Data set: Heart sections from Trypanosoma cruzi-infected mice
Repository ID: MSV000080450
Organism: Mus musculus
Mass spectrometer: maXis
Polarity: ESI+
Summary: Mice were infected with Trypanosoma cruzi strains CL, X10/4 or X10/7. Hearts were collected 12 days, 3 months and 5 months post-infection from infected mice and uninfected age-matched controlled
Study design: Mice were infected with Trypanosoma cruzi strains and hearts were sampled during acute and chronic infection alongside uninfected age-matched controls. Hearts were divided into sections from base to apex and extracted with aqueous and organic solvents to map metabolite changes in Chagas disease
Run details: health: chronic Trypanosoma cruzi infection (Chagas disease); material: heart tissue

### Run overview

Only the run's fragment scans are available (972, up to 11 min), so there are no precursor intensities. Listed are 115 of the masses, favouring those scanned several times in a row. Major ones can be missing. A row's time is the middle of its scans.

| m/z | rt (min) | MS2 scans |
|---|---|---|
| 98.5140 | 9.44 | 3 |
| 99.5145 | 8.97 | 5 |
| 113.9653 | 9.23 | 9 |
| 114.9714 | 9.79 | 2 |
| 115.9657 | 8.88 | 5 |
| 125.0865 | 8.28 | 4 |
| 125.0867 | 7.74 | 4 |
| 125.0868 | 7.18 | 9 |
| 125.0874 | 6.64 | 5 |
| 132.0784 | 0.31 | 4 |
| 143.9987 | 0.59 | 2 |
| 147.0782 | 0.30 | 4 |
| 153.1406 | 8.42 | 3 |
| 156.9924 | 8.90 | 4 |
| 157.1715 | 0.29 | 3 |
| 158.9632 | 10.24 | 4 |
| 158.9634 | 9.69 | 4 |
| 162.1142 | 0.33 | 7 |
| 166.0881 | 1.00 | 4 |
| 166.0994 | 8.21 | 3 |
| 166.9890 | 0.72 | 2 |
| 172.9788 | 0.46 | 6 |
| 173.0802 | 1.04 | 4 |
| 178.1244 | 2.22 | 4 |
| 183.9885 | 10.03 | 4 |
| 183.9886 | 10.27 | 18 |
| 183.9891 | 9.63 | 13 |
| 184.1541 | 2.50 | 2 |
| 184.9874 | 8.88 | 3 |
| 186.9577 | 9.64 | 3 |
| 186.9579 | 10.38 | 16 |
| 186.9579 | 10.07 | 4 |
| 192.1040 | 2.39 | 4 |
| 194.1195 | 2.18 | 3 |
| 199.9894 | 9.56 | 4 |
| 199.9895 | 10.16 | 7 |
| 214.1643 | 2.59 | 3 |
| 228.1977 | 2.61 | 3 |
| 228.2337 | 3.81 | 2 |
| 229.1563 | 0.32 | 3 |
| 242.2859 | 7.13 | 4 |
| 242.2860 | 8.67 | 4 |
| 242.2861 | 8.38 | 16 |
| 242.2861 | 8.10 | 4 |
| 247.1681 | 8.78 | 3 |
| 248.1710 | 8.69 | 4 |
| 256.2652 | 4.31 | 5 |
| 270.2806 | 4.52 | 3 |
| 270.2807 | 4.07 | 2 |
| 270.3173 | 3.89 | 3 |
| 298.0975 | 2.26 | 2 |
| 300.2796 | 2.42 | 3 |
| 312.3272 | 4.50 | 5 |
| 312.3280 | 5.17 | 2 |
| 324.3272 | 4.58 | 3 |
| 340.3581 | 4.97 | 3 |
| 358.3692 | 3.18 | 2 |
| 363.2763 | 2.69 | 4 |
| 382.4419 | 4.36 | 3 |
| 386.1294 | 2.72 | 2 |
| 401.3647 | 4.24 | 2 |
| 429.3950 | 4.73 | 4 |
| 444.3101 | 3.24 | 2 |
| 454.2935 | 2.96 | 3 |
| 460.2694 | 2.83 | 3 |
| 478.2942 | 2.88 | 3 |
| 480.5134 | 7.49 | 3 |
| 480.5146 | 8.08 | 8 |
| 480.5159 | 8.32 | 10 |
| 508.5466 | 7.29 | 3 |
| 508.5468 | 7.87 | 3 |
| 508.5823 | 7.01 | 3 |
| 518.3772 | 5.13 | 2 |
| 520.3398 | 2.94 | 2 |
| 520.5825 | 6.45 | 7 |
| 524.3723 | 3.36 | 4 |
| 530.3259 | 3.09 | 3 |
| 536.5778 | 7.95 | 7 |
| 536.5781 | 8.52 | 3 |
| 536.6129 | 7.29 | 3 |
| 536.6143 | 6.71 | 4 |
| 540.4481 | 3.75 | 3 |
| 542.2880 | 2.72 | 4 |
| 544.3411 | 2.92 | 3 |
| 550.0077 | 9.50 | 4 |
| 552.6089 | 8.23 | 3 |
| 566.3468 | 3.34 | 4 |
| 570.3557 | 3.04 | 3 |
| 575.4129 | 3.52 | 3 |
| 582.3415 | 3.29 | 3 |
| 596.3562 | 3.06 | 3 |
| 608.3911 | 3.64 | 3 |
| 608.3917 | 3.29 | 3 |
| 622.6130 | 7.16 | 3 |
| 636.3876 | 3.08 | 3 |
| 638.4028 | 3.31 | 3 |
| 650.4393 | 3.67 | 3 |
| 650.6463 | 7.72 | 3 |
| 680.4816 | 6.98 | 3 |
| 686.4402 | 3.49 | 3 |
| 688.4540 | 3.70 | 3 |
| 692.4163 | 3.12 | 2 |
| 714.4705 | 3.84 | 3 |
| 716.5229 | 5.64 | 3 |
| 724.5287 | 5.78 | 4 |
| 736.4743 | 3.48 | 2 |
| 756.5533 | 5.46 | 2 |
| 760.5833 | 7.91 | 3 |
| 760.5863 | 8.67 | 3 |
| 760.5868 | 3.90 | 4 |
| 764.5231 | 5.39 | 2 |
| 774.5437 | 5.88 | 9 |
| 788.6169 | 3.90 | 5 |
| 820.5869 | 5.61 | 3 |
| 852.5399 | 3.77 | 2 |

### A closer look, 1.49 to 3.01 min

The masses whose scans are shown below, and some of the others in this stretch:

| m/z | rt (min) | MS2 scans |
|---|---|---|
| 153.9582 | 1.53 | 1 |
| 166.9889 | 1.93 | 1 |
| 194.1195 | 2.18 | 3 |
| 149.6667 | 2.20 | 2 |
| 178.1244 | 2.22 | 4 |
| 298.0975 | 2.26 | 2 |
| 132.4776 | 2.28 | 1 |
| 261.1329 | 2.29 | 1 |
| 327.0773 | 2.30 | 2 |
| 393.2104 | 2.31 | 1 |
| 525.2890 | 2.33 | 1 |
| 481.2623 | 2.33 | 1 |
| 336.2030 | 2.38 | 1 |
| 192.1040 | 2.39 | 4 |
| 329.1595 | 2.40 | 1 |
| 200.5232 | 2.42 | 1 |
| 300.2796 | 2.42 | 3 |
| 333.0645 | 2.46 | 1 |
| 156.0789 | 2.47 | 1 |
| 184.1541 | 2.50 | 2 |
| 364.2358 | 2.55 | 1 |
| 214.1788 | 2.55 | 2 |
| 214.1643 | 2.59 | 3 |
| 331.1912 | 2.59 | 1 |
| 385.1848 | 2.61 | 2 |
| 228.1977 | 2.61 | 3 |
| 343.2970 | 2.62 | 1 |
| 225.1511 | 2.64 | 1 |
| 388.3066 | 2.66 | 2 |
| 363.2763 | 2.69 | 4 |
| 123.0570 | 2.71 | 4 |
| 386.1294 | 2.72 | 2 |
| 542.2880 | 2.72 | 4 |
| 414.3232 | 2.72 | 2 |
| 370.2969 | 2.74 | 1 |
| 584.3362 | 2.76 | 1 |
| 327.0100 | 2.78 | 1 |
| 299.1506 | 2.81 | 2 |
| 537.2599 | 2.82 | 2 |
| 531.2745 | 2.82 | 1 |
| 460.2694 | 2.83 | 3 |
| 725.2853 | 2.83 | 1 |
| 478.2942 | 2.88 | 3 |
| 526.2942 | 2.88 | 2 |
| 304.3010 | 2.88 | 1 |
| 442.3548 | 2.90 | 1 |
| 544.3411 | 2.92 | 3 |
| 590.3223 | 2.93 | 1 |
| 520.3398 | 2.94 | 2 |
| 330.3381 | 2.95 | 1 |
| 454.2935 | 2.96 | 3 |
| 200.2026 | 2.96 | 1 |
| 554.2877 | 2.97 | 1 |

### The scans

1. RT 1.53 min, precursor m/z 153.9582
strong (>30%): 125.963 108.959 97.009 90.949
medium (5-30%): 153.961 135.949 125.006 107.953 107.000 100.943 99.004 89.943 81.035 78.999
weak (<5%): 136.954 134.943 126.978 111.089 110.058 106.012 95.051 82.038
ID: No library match. Formula: undetermined. Neutral losses: CO to 125.963, CH2O2 to 107.953.

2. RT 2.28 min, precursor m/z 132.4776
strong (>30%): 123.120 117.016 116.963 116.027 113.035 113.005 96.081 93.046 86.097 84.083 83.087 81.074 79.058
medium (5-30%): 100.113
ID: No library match. Formula: undetermined.

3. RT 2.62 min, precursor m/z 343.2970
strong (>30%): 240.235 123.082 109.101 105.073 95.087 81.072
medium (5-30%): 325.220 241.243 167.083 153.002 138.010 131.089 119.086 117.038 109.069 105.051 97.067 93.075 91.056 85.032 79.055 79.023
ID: Tentative composition C19H39N2O3+. This scan alone may not settle the call.

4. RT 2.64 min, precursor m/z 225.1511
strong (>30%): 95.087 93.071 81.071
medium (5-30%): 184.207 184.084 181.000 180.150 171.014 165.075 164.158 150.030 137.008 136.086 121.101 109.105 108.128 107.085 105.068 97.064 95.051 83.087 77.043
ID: Tentative composition C13H21O3+. This scan alone may not settle the call. (p = 0.81).
Fragment ions: m/z 121.101 C9H13+ (C4H8O3 lost); m/z 107.085 C8H11+ (C5H10O3 lost); m/z 97.064 C6H9O+ (C7H12O2 lost); m/z 95.087 C7H11+ (C6H10O3 lost); m/z 93.071 C7H9+ (C6H12O3 lost); m/z 83.087 C6H11+ (C7H10O3 lost); m/z 81.071 C6H9+ (C7H12O3 lost)

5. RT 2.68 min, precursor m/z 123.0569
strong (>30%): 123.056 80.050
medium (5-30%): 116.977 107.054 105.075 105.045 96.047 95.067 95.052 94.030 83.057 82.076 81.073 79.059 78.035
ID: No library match. Formula: undetermined. Neutral losses: HCN to 96.047, HNCO to 80.050, CH3NO to 78.035. Small ions: 80.050 C5H6N+.

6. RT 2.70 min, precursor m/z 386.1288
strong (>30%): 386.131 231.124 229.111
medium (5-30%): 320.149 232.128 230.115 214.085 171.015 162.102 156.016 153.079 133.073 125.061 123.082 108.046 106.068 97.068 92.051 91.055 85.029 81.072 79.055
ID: Tentative composition C18H20N5O3S+. (p = 0.61).
Fragment ions: m/z 386.131 C18H20N5O3S+ (precursor); m/z 125.061 C7H9O2+; m/z 123.082 C8H11O+; m/z 108.046 C6H6NO+; m/z 106.068 C4H12NS+; m/z 92.051 C6H6N+; m/z 91.055 C7H7+; m/z 85.029 C4H5O2+; m/z 79.055 C6H7+

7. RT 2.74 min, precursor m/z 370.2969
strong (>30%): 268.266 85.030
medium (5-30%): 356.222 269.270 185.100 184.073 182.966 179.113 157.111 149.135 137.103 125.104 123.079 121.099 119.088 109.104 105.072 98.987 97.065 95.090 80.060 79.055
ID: Tentative composition C21H40NO4+. (p = 0.59).
Fragment ions: m/z 268.266 C17H34NO+ (C4H6O3 lost); m/z 119.088 C9H11+; m/z 105.072 C8H9+; m/z 97.065 C6H9O+; m/z 85.030 C4H5O2+; m/z 79.055 C6H7+

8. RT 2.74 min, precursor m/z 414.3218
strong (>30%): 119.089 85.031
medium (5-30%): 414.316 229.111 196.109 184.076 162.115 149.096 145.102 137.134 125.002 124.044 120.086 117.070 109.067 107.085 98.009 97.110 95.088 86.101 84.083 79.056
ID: The ion is C23H44NO5+. This scan alone may not settle the call. Some main peaks are unassigned, so the spectrum may be mixed.

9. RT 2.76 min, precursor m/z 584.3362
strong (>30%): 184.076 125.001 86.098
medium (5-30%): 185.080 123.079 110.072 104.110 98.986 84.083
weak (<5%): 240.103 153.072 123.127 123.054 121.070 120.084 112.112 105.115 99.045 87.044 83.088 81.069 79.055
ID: Probably PC 22:5, C30H50NO8P, as [M+H]+. (p = 0.80).
Fragment ions: m/z 112.112 C7H14N+; m/z 98.986 H4O4P+; m/z 86.098 C5H12N+; m/z 79.055 C6H7+

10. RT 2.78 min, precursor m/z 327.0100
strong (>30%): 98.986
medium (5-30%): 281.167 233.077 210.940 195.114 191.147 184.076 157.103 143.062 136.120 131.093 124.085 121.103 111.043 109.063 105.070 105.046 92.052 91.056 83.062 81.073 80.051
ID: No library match. Formula: undetermined. Small ions: 121.103 C9H13+, 83.062 C4H7N2+, 80.051 C5H6N+.

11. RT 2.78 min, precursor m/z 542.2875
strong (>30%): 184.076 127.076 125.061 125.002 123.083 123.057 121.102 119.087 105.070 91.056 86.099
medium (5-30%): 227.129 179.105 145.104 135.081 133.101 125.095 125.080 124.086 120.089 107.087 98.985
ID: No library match. Formula: undetermined. Small ions: 121.102 C9H13+, 119.087 C9H11+, 107.087 C8H11+.

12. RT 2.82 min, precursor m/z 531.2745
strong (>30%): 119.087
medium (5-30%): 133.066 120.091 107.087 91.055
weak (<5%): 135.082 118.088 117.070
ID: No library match. Formula: undetermined. Small ions: 107.087 C8H11+, 91.055 C7H7+.

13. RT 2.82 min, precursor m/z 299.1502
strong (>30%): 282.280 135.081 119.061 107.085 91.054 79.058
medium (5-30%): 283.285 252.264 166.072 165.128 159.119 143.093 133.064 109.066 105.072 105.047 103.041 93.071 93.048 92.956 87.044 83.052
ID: Tentative composition C15H23O6+. Another ion of the same compound would help confirm this. Some main peaks are unassigned, so the spectrum may be mixed.

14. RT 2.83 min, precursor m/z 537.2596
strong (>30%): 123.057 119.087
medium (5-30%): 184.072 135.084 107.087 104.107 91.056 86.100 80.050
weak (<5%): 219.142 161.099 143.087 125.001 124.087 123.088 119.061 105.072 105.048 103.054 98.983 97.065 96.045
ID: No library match. Formula: undetermined. Small ions: 119.087 C9H11+, 107.087 C8H11+, 104.107 C5H14NO+, 80.050 C5H6N+.

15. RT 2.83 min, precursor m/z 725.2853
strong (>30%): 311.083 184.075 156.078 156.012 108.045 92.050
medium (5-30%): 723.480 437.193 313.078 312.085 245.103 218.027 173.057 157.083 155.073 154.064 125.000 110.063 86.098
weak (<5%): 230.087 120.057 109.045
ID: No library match. Formula: undetermined. Small ions: 92.050 C6H6N+, 86.098 C5H12N+.

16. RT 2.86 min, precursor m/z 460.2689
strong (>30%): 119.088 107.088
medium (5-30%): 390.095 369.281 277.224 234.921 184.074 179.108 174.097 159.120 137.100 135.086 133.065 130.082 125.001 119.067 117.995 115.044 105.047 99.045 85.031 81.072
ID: Tentative composition C26H38NO6+.

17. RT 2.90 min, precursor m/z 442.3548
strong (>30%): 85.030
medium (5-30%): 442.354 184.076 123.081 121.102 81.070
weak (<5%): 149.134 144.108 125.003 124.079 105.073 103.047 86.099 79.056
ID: Tentative composition C25H48NO5+. This scan alone may not settle the call. (p = 0.83).
Fragment ions: m/z 442.354 C25H48NO5+ (precursor); m/z 149.134 C11H17+; m/z 123.081 C8H11O+; m/z 121.102 C9H13+; m/z 85.030 C4H5O2+; m/z 81.070 C6H9+

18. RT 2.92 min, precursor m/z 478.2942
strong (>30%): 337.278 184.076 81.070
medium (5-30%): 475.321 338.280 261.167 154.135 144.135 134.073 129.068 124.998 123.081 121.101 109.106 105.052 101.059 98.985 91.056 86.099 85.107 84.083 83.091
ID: Tentative composition C23H45NO7P+. (p = 0.75). Likely class: Glycerophospholipids.
Fragment ions: m/z 337.278 C21H37O3+ (C2H8NO4P lost); m/z 261.167 C20H21+; m/z 184.076 C12H10NO+; m/z 123.081 C8H11O+; m/z 121.101 C9H13+; m/z 101.059 C5H9O2+; m/z 98.985 H4O4P+; m/z 91.056 C7H7+; m/z 81.070 C6H9+

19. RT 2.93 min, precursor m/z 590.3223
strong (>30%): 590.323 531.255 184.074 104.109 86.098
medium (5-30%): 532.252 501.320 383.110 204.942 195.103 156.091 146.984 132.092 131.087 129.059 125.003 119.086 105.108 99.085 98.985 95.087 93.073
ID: Probably LPC 22:6, C30H50NO7P, as [M+Na]+. (p = 0.75).
Fragment ions: m/z 590.323 C30H50NNaO7P+ (precursor); m/z 531.255 C27H41NaO7P+ (C3H9N lost); m/z 195.103 C11H15O3+; m/z 146.984 C4H4O4P+; m/z 131.087 C10H11+; m/z 119.086 C9H11+; m/z 95.087 C7H11+; m/z 86.098 C5H12N+

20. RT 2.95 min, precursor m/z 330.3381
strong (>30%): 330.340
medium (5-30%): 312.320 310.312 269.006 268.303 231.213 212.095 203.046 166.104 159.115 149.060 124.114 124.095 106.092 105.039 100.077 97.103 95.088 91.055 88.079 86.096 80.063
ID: Tentative composition C20H44NO2+. This scan alone may not settle the call.

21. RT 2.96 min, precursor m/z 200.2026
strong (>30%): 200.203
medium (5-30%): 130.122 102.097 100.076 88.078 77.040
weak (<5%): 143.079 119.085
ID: Tentative composition C12H26NO+. This scan alone may not settle the call.

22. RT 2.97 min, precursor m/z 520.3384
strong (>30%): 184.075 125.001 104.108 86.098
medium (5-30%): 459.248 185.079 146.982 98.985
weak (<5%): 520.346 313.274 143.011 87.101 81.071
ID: C26H51NO7P+; most likely C26H50NO7P as [M+H]+. No structure assigned. This scan alone may not settle the call. (p = 0.78).
Fragment ions: m/z 520.346 C26H51NO7P+ (precursor); m/z 184.075 C5H15NO4P+; m/z 104.108 C5H14NO+; m/z 98.985 H4O4P+; m/z 86.098 C5H12N+; m/z 81.071 C6H9+

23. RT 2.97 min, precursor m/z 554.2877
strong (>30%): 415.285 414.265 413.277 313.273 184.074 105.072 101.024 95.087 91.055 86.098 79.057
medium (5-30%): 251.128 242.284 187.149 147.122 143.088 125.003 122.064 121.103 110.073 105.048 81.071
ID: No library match. Formula: undetermined. Small ions: 121.103 C9H13+, 95.087 C7H11+, 86.098 C5H12N+, 81.071 C6H9+.

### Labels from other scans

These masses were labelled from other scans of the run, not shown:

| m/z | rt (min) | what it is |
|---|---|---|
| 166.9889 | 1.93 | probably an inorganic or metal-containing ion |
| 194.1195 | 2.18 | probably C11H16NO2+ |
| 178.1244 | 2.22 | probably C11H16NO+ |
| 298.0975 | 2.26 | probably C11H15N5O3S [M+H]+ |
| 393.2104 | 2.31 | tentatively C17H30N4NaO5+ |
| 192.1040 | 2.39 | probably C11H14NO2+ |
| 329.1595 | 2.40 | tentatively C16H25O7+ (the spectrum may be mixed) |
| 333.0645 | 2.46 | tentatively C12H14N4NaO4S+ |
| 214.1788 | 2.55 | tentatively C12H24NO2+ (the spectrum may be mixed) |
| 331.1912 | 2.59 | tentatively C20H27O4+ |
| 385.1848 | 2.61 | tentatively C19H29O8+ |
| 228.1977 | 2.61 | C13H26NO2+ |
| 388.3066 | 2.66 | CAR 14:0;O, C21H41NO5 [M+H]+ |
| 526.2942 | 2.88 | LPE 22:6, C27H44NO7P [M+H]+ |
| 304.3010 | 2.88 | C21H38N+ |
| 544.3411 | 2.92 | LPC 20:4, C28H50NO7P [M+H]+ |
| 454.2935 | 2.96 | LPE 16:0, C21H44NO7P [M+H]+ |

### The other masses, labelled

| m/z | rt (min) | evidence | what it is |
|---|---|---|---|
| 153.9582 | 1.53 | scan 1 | not assigned |
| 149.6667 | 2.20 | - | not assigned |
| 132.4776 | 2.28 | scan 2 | not assigned |
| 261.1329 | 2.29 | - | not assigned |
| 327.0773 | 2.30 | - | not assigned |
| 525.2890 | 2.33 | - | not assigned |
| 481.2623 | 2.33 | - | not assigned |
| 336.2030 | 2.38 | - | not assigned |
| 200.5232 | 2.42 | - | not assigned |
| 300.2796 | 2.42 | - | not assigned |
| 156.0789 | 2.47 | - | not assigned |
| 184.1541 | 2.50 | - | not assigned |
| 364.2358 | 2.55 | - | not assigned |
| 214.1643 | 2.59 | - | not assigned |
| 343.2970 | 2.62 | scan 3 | tentatively C19H39N2O3+ |
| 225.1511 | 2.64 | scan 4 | tentatively C13H21O3+ |
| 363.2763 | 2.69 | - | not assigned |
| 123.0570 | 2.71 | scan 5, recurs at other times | not assigned (perhaps background, or a peak's tail) |
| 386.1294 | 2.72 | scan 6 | tentatively C18H20N5O3S+ |
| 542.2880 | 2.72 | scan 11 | not assigned |
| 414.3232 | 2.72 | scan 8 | probably C23H44NO5+ (the spectrum may be mixed) |
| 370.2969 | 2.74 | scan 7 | tentatively C21H40NO4+ |
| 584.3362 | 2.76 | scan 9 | likely PC 22:5, C30H50NO8P [M+H]+ |
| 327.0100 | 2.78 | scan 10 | not assigned |
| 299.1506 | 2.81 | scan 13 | tentatively C15H23O6+ (the spectrum may be mixed) |
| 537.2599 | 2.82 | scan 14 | not assigned |
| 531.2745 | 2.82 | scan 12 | not assigned |
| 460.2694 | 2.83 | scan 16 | tentatively C26H38NO6+ |
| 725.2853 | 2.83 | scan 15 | not assigned |
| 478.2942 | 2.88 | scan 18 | tentatively C23H45NO7P+ |
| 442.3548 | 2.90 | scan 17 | tentatively C25H48NO5+ |
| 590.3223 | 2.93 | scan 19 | likely LPC 22:6, C30H50NO7P [M+Na]+ |
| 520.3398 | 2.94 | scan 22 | probably C26H50NO7P [M+H]+ |
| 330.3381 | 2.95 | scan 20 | tentatively C20H44NO2+ |
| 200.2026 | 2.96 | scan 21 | tentatively C12H26NO+ |
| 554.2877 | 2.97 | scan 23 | not assigned |